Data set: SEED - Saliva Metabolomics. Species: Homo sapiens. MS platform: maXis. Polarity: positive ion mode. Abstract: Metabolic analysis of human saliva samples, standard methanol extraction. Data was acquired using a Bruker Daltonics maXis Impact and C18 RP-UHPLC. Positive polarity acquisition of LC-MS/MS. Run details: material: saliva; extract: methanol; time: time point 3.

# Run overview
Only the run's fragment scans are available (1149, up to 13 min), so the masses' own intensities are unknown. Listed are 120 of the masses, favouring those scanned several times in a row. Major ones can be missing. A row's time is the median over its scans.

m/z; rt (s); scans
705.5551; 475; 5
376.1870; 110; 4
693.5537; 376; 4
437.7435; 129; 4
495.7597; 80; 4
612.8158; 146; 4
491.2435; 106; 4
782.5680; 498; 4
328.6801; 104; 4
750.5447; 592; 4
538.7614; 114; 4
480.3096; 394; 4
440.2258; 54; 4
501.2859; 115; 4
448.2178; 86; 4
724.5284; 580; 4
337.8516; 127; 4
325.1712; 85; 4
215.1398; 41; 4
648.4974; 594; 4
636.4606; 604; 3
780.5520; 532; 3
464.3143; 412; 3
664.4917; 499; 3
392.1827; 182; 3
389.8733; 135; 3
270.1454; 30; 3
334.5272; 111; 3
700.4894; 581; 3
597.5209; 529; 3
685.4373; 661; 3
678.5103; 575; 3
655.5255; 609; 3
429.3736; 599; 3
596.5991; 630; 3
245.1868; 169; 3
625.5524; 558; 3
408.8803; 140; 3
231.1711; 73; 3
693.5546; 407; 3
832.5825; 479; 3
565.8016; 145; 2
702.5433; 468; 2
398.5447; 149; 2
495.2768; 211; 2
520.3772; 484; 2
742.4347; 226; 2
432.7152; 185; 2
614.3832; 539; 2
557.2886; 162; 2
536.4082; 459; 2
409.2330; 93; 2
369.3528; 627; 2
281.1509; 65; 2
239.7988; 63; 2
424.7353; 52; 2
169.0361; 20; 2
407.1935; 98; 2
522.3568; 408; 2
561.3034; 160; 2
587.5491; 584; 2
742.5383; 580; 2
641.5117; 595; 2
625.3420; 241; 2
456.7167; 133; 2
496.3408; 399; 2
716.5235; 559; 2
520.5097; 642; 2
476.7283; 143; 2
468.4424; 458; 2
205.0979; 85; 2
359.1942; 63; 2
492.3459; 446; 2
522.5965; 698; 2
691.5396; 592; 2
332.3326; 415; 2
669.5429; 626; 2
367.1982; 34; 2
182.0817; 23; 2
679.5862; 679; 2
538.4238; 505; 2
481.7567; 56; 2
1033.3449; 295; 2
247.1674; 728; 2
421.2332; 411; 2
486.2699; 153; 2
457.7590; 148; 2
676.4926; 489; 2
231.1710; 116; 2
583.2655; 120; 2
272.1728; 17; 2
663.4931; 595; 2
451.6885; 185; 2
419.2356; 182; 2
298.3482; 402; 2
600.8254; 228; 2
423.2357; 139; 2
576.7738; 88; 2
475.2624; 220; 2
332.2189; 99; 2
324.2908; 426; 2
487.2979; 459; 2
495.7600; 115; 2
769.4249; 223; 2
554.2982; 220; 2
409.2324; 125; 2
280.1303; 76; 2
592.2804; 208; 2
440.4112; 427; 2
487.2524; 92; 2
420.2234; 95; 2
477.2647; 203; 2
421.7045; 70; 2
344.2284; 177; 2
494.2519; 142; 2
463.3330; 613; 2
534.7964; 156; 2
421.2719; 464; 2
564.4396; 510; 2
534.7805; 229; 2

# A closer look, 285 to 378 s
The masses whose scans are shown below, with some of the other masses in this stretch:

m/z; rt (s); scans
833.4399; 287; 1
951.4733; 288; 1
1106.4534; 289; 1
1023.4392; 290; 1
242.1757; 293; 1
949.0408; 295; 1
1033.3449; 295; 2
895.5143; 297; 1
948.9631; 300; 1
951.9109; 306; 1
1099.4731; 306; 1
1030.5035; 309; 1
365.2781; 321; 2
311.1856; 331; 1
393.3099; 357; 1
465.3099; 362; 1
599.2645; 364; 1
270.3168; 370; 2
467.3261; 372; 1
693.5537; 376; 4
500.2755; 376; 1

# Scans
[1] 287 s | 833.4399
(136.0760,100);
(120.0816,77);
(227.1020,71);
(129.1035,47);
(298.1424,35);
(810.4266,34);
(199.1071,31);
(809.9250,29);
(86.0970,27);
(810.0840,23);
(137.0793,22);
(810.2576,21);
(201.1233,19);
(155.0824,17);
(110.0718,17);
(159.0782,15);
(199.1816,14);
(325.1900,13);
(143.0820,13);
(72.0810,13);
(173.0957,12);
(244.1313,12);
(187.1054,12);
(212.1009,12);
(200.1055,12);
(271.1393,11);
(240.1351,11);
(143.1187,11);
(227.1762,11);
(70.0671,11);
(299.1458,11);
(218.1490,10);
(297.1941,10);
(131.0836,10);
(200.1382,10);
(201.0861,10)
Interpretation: Fragments with one fitting formula: 155.0824 C7H11N2O2+, 143.1187 C7H15N2O+, 143.0820 C6H11N2O2+, 129.1035 C6H13N2O+, 120.0816 C8H10N+, 110.0718 C5H8N3+, 86.0970 C5H12N+, 72.0810 C4H10N+.

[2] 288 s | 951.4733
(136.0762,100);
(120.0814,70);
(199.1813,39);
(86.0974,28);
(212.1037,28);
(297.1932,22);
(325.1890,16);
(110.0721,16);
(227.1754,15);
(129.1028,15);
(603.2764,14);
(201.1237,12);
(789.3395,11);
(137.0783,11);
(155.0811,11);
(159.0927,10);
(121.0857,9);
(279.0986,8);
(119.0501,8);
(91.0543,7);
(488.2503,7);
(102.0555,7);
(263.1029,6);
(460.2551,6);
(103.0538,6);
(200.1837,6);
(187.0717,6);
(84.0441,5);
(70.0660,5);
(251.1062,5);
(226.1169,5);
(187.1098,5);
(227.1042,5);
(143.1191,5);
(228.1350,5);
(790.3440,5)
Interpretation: Ion formula probably C49H63N10O10+. Estimated probability 0.54.
Fragment ions:
  m/z 279.0986 C13H15N2O5+
  m/z 263.1029 C13H15N2O4+
  m/z 228.1350 C10H18N3O3+
  m/z 212.1037 C9H14N3O3+
  m/z 201.1237 C9H17N2O3+
  m/z 199.1813 C11H23N2O+
  m/z 187.0717 C7H11N2O4+
  m/z 159.0927 C10H11N2+
  m/z 155.0811 C5H9N5O+•
  m/z 143.1191 C7H15N2O+
  m/z 136.0762 C8H10NO+
  m/z 129.1028 C6H13N2O+
  m/z 120.0814 C8H10N+
  m/z 119.0501 C8H7O+
  m/z 110.0721 C5H8N3+
  m/z 103.0538 C8H7+
  m/z 102.0555 C4H8NO2+
  m/z 91.0543 C7H7+
  m/z 86.0974 C5H12N+
  m/z 84.0441 C4H6NO+
  m/z 70.0660 C4H8N+

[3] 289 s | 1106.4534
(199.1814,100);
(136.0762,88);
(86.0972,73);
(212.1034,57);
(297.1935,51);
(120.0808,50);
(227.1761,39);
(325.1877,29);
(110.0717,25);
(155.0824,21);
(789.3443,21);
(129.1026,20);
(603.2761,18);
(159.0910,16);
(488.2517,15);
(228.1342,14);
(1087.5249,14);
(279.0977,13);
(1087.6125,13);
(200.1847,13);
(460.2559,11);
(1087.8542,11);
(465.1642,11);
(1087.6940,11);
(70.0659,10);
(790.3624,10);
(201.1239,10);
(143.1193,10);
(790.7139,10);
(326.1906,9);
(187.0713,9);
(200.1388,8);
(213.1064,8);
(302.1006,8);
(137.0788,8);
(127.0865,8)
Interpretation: Fragments with one fitting formula: 155.0824 C7H11N2O2+, 143.1193 C7H15N2O+, 120.0808 C8H10N+, 110.0717 C5H8N3+, 86.0972 C5H12N+, 70.0659 C4H8N+.

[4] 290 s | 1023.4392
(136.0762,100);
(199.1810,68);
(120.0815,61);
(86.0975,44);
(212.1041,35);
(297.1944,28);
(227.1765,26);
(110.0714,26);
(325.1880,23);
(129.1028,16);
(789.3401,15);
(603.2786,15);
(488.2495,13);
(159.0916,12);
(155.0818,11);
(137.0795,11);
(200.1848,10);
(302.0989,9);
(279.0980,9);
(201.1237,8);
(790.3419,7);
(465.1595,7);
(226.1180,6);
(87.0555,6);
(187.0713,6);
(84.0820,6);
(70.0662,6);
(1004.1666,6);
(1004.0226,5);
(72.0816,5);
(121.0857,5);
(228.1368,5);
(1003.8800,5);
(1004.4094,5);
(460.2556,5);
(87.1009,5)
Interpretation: Fragments with one fitting formula: 136.0762 C8H10NO+, 129.1028 C6H13N2O+, 120.0815 C8H10N+, 110.0714 C5H8N3+, 87.0555 C3H7N2O+, 86.0975 C5H12N+, 72.0816 C4H10N+, 70.0662 C4H8N+.

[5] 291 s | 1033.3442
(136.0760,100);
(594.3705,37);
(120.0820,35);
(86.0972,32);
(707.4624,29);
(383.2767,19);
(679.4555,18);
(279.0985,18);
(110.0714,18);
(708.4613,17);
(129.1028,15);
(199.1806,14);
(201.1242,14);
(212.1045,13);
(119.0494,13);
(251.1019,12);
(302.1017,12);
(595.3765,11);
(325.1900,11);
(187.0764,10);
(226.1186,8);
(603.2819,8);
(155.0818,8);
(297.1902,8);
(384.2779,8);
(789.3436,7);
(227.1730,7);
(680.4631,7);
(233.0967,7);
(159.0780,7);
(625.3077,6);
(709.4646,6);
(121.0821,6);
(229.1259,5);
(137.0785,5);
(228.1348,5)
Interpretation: Fragments with one fitting formula: 129.1028 C6H13N2O+, 120.0820 C8H10N+, 110.0714 C5H8N3+, 86.0972 C5H12N+.

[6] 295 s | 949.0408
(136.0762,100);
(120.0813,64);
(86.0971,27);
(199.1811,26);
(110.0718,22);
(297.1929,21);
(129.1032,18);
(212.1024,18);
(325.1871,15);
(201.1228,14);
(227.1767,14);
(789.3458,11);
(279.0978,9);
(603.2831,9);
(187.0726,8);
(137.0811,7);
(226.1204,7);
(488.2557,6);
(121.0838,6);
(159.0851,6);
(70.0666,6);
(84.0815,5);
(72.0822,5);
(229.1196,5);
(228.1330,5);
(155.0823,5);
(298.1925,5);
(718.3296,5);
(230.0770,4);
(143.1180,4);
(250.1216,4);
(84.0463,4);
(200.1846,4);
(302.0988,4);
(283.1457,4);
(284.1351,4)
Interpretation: Fragments with one fitting formula: 136.0762 C8H10NO+, 129.1032 C6H13N2O+, 120.0813 C8H10N+, 110.0718 C5H8N3+, 86.0971 C5H12N+, 84.0815 C5H10N+.

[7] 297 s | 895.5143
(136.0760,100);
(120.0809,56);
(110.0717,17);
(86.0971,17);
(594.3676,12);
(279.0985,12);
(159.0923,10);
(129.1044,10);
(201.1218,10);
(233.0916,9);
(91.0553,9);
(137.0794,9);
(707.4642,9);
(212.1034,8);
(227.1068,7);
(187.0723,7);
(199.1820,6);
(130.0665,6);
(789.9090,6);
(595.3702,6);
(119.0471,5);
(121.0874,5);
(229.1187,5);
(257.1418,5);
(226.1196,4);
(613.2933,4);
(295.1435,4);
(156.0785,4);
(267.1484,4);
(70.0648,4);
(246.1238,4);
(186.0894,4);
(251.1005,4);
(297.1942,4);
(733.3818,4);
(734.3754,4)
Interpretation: Fragments with one fitting formula: 159.0923 C10H11N2+, 120.0809 C8H10N+, 110.0717 C5H8N3+, 91.0553 C7H7+, 86.0971 C5H12N+.

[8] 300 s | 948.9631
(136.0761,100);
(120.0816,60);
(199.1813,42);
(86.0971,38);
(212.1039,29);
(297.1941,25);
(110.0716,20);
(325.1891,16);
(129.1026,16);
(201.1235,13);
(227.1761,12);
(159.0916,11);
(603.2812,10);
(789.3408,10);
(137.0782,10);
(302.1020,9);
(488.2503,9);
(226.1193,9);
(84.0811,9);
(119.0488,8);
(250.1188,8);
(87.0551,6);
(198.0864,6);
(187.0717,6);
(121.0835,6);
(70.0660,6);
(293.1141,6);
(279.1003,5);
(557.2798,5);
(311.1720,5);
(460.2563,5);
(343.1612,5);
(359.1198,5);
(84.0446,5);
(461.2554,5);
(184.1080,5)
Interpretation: Fragments with one fitting formula: 120.0816 C8H10N+, 110.0716 C5H8N3+, 87.0551 C3H7N2O+, 86.0971 C5H12N+, 84.0811 C5H10N+, 70.0660 C4H8N+.

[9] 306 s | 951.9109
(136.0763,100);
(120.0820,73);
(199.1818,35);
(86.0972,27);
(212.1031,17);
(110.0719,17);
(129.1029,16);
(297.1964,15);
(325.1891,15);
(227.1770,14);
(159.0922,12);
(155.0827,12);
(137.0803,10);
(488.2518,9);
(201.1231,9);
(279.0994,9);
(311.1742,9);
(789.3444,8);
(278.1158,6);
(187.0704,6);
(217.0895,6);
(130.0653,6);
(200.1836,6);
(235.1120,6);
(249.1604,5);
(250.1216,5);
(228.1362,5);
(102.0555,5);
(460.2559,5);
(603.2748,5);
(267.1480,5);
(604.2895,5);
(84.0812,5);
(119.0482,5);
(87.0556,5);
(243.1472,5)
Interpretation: Fragments with one fitting formula: 159.0922 C10H11N2+, 136.0763 C8H10NO+, 130.0653 C9H8N+, 129.1029 C6H13N2O+, 120.0820 C8H10N+, 110.0719 C5H8N3+, 102.0555 C4H8NO2+, 86.0972 C5H12N+.

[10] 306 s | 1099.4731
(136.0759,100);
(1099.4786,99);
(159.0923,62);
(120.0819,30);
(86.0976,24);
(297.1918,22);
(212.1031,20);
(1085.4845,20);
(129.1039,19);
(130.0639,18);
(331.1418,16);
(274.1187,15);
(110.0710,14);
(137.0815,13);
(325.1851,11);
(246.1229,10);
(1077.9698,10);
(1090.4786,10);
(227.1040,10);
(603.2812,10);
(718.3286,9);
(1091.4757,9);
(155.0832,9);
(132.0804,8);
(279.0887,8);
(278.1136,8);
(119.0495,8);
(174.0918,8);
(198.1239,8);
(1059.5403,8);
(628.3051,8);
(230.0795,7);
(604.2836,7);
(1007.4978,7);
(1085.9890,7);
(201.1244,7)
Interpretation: Fragments with one fitting formula: 159.0923 C10H11N2+, 120.0819 C8H10N+, 110.0710 C5H8N3+, 86.0976 C5H12N+.

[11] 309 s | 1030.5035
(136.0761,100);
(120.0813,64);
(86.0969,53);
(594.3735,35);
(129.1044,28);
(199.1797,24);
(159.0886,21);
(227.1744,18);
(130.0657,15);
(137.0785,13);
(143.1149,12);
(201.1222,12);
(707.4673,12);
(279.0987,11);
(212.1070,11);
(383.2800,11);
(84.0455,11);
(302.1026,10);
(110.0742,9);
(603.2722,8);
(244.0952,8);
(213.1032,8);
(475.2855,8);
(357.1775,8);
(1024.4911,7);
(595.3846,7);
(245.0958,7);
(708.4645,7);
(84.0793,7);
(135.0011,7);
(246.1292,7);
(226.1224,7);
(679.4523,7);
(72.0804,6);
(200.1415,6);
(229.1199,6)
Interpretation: Fragments with one fitting formula: 130.0657 C9H8N+, 120.0813 C8H10N+, 86.0969 C5H12N+, 84.0455 C4H6NO+, 72.0804 C4H10N+.

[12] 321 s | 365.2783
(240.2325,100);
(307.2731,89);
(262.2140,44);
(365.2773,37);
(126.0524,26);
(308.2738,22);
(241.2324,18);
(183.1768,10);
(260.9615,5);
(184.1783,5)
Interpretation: Lauramidopropyl betaine, CCCCCCCCCCCC(=O)NCCC[N+](C)(C)CC(=O)[O-] or a close isomer (C19H38N2O3, [M+Na]+). Estimated probability 0.97. Class: Carboxylic acids and derivatives.
Fragment ions:
  m/z 365.2773 precursor
  m/z 307.2731 C17H36N2NaO+ loss of C2H2O2
  m/z 240.2325 C15H30NO+
  m/z 126.0524 C4H9NNaO2+

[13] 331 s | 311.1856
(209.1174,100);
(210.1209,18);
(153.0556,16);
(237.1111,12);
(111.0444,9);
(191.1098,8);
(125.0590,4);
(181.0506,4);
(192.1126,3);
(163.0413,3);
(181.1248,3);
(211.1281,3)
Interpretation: Ion formula probably C17H27O5+. A better scan would help confirm this. Estimated probability 0.72.
Fragment ions:
  m/z 209.1174 C12H17O3+
  m/z 181.0506 C9H9O4+
  m/z 153.0556 C8H9O3+
  m/z 111.0444 C6H7O2+

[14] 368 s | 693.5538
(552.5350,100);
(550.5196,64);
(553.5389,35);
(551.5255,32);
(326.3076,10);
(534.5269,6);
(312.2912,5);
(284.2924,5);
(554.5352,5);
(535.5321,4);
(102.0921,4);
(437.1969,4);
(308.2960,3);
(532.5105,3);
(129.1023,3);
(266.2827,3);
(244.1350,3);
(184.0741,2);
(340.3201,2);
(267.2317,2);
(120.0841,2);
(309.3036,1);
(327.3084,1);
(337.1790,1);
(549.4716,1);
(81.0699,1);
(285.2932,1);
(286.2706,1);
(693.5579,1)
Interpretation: A weak lead: PE-Cer 35:0;O3, C37H77N2O7P, [M+H]+. Estimated probability 0.97.
Fragment ions:
  m/z 693.5579 precursor
  m/z 552.5350 C35H70NO3+
  m/z 550.5196 C35H68NO3+
  m/z 534.5269 C35H68NO2+
  m/z 326.3076 C20H40NO2+
  m/z 312.2912 C19H38NO2+

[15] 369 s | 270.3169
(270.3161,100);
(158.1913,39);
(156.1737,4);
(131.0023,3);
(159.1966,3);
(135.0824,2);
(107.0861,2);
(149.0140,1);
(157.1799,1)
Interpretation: Ion formula probably C18H40N+. A better scan would help confirm this. Estimated probability 0.89.
Fragment ions:
  m/z 270.3161 precursor
  m/z 158.1913 C10H24N+

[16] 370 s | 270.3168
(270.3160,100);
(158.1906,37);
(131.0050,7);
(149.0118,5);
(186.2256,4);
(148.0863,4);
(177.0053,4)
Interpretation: Composition C18H40N+; not identified further. Estimated probability 0.91. Class: Organonitrogen compounds.
Fragment ions:
  m/z 270.3160 precursor
  m/z 158.1906 C10H24N+

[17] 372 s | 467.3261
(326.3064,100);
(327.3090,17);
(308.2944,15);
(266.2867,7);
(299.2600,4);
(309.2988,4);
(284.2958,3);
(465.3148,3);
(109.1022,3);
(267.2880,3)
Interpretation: Likely the lipid PE-Cer 20:0;O2 (C22H47N2O6P, [M+H]+). Estimated probability 0.76.
Fragment ions:
  m/z 326.3064 C20H40NO2+
  m/z 299.2600 C18H35O3+
  m/z 266.2867 C18H36N+

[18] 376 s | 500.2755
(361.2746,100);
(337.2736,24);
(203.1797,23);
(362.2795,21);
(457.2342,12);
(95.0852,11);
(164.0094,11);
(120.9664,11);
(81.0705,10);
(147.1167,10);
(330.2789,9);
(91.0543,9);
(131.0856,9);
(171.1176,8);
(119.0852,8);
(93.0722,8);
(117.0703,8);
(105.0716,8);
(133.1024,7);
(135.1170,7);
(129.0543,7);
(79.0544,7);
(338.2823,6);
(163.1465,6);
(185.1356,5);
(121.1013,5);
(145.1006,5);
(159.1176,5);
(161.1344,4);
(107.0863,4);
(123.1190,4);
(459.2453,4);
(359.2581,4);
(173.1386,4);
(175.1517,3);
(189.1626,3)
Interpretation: A weak lead: LPE 18:2, C23H44NO7P, [M+Na]+. Estimated probability 0.57.
Fragment ions:
  m/z 457.2342 C21H39NaO7P+ loss of C2H5N
  m/z 361.2746 C21H38NaO3+
  m/z 330.2789 C20H37NNaO+
  m/z 203.1797 C15H23+
  m/z 171.1176 C13H15+
  m/z 164.0094 C2H8NNaO4P+
  m/z 159.1176 C12H15+
  m/z 147.1167 C11H15+
  m/z 135.1170 C10H15+
  m/z 133.1024 C10H13+
  m/z 131.0856 C10H11+
  m/z 129.0543 C6H9O3+
  m/z 121.1013 C9H13+
  m/z 119.0852 C9H11+
  m/z 117.0703 C9H9+
  m/z 107.0863 C8H11+
  m/z 95.0852 C7H11+
  m/z 91.0543 C7H7+
  m/z 81.0705 C6H9+
  m/z 79.0544 C6H7+

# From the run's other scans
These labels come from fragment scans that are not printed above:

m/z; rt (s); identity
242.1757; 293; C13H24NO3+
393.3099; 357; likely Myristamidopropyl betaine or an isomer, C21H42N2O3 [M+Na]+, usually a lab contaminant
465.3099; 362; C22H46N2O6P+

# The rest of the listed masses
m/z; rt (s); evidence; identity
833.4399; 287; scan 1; unknown
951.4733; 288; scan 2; tentatively C49H63N10O10+
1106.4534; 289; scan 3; unknown
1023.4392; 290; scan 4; unknown
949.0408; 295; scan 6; unknown
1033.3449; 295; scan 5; unknown
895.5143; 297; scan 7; unknown
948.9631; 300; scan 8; unknown
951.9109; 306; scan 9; unknown
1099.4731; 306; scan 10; unknown
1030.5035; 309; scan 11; unknown
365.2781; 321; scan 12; Lauramidopropyl betaine or an isomer, C19H38N2O3 [M+Na]+, usually a lab contaminant
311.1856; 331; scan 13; tentatively C17H27O5+
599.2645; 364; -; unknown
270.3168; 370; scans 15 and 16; tentatively C18H40N+
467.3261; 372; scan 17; likely PE-Cer 20:0;O2, C22H47N2O6P [M+H]+
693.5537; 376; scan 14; tentatively PE-Cer 35:0;O3, C37H77N2O7P [M+H]+
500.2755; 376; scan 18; tentatively LPE 18:2, C23H44NO7P [M+Na]+